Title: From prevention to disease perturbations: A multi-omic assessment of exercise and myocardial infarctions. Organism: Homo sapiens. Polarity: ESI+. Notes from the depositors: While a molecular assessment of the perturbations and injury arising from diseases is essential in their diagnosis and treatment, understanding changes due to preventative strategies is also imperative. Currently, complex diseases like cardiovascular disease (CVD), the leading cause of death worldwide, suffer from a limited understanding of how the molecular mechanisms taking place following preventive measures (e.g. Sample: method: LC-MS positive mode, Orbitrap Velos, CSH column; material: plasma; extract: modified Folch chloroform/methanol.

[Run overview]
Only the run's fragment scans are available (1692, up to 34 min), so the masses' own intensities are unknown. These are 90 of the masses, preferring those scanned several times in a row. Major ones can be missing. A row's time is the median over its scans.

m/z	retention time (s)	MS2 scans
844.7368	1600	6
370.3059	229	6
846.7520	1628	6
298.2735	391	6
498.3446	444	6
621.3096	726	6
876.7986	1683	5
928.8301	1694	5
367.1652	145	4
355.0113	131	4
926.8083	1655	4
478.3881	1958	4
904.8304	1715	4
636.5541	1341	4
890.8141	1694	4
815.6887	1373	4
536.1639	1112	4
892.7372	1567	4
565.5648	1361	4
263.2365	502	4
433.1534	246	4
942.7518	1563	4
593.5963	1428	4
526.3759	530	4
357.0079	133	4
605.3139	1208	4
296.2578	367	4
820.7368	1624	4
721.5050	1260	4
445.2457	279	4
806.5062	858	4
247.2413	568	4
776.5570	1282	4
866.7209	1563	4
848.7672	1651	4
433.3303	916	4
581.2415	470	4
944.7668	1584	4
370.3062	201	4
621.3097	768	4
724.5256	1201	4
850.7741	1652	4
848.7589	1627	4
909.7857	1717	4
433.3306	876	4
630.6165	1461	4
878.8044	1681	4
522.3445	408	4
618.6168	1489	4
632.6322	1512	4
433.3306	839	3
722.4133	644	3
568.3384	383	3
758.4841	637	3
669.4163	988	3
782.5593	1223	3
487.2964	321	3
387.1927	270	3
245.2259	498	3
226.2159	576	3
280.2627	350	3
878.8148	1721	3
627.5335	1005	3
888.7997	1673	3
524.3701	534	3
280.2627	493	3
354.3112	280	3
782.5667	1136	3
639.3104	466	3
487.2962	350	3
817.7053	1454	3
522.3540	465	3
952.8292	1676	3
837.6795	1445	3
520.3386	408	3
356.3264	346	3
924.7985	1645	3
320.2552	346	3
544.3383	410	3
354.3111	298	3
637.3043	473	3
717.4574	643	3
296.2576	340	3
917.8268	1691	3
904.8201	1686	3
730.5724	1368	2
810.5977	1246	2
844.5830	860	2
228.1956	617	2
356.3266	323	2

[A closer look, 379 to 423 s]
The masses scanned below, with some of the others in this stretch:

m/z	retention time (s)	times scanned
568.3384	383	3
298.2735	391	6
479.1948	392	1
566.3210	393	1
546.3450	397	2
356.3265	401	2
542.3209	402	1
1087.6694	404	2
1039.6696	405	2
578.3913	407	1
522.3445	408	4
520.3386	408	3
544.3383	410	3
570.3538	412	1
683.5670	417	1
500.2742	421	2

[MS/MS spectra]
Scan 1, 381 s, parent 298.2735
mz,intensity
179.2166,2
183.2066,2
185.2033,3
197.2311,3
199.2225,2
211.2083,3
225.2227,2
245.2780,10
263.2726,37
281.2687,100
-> Ion formula probably C18H36NO2+.

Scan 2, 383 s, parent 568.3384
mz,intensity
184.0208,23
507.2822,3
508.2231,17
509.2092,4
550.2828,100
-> Composition C30H51NO7P+; not identified further. A better scan would help confirm this. Some main peaks are unassigned, so the spectrum may be mixed.

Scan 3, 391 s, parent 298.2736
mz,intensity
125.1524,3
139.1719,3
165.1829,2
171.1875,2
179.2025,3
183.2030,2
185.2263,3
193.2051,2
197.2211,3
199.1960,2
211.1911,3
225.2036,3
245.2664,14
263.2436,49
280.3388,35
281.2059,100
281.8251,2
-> Ion formula probably C18H36NO2+. Some main peaks are unassigned, so the spectrum may be mixed.

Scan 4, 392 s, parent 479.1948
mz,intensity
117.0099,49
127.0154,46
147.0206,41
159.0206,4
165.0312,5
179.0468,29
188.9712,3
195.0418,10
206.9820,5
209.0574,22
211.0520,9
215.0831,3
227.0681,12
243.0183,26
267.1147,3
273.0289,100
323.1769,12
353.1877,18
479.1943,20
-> Likely formula C21H36O8P2 ([M+H]+, ion C21H37O8P2+). Estimated probability 0.81.
Fragment ions: 479.1943 C21H37O8P2+ precursor | 353.1877 C19H30O4P+ (C2H7O4P lost) | 323.1769 C18H28O3P+ (C3H9O5P lost) | 273.0289 C7H15O7P2+ | 243.0183 C6H13O6P2+ | 211.0520 C10H12O3P+ | 209.0574 C7H14O5P+ | 206.9820 C2H9O7P2+ | 195.0418 C6H12O5P+ | 179.0468 C6H12O4P+ | 165.0312 C5H10O4P+ | 159.0206 C6H8O3P+ | 147.0206 C5H8O3P+ | 127.0154 C2H8O4P+
Structure candidates for C21H36O8P2 [M+H]+, most likely first: COP(=O)(OC)OCC1(CO)COP(Oc2ccc(C(C)(C)C)cc2C(C)(C)C)OC1 (in silico) 0.13 | other 0.87

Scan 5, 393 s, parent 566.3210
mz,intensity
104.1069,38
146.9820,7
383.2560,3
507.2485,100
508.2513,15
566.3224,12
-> Likely the lipid LPC 20:4 (C28H50NO7P, [M+Na]+). Estimated probability 0.89.
Fragment ions: 566.3224 C28H50NNaO7P+ precursor | 507.2485 C25H41NaO7P+ (C3H9N lost) | 146.9820 C2H5NaO4P+ | 104.1069 C5H14NO+

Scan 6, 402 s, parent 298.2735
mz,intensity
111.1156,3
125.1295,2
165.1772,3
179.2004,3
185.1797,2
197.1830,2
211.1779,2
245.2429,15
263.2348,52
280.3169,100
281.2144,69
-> Ion formula probably C18H36NO2+. A better scan would help confirm this. Some main peaks are unassigned, so the spectrum may be mixed.

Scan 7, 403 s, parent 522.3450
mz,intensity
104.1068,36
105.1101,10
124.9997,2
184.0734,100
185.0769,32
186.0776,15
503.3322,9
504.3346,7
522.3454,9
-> Likely the lipid LPC 18:2 (C26H50NO7P, [M+H]+). What was isolated is the M+2 isotope of that ion. Estimated probability 0.76.

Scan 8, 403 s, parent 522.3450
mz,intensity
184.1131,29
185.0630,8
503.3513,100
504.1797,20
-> Ion formula probably C26H51NO7P+. What was isolated is the M+2 isotope of that ion.

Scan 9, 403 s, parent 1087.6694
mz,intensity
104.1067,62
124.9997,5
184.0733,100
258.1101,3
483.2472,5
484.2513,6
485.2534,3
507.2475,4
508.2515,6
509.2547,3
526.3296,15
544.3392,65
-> Ion formula probably C56H101N2O14P2+. Estimated probability 0.59.
Fragment ions: 184.0733 C5H15NO4P+ | 124.9997 C2H6O4P+ | 104.1067 C5H14NO+

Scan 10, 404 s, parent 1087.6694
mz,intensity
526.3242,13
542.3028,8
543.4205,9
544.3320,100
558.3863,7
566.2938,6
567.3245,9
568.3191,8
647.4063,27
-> Composition C56H101N2O14P2+; not identified further. A better scan would help confirm this. Some main peaks are unassigned, so the spectrum may be mixed.

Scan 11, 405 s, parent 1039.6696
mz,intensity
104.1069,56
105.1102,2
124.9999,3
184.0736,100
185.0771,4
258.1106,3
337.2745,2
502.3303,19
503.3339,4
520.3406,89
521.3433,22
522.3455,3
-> Ion formula probably C52H101N2O14P2+. Estimated probability 0.84.
Fragment ions: 184.0736 C5H15NO4P+ | 104.1069 C5H14NO+

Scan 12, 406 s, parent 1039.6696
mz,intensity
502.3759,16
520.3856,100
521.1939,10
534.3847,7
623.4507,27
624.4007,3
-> Ion formula probably C52H101N2O14P2+. A better scan would help confirm this. Some main peaks are unassigned, so the spectrum may be mixed.

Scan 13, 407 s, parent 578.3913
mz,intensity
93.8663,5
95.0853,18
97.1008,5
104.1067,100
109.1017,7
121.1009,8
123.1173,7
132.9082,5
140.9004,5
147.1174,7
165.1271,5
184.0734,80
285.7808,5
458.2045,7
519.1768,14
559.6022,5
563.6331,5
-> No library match. Formula: undetermined. Small ions: 123.1173 C9H15+, 121.1009 C9H13+, 109.1017 C8H13+, 104.1067 C5H14NO+, 97.1008 C7H13+, 95.0853 C7H11+. Often a marker: 104.1067 (choline); isomers are possible.

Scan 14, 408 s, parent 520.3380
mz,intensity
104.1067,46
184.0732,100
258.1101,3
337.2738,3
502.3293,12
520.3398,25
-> Fragments are those of a lysophosphatidylcholine. Mass fits LPC 18:2, C26H50NO7P, as [M+H]+. Double-bond position and branching are not determined.
Fragment ions: 520.3398 C26H51NO7P+ precursor | 502.3293 C26H49NO6P+ (H2O lost) | 184.0732 C5H15NO4P+ | 104.1067 C5H14NO+

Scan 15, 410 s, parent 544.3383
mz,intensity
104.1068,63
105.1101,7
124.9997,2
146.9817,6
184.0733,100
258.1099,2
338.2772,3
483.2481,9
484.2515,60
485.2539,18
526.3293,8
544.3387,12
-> Likely the lipid LPC 20:4 (C28H50NO7P, [M+H]+). Estimated probability 0.75.
Fragment ions: 544.3387 C28H51NO7P+ precursor | 526.3293 C28H49NO6P+ (H2O lost) | 184.0733 C5H15NO4P+ | 104.1068 C5H14NO+

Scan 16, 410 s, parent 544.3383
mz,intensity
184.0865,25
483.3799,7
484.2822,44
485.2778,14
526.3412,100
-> Composition C28H51NO7P+; not identified further. A better scan would help confirm this. Some main peaks are unassigned, so the spectrum may be mixed.

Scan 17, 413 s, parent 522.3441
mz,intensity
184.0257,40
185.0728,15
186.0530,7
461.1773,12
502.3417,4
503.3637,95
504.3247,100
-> Ion formula probably C26H51NO7P+. What was isolated is the M+2 isotope of that ion.

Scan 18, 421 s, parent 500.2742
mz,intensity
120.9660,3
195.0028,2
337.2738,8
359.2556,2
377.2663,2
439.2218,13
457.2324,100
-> A weak lead: LPE 18:2, C23H44NO7P, [M+Na]+. Estimated probability 0.53.
Fragment ions: 457.2324 C21H39NaO7P+ (C2H5N lost) | 439.2218 C21H37NaO6P+ (C2H7NO lost) | 337.2738 C21H37O3+ (C2H7NNaO4P lost)

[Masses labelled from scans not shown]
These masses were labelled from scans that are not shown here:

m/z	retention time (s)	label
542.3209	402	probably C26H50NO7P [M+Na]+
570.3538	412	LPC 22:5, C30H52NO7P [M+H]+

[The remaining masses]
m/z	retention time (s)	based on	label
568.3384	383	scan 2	probably C30H51NO7P+ (the spectrum may be mixed)
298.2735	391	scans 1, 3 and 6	tentatively C18H36NO2+
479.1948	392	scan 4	probably C21H36O8P2 [M+H]+
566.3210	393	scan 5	likely LPC 20:4, C28H50NO7P [M+Na]+
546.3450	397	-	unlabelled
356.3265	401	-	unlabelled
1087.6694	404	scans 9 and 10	tentatively C56H101N2O14P2+
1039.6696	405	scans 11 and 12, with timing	probably [2M+H]+ of the molecule that gives 520.3386 (LPC 18:2)
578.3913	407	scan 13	unlabelled
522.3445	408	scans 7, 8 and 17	perhaps an isotope peak of C26H51NO7P+
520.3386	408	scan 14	LPC 18:2, C26H50NO7P [M+H]+
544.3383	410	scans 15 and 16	likely LPC 20:4, C28H50NO7P [M+H]+
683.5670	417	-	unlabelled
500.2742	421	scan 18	tentatively LPE 18:2, C23H44NO7P [M+Na]+

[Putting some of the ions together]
- At 408 s, 2 masses probably come from one molecule, LPC 18:2 (C26H50NO7P): 520.3386 [M+H]+ and 1039.6696 [2M+H]+.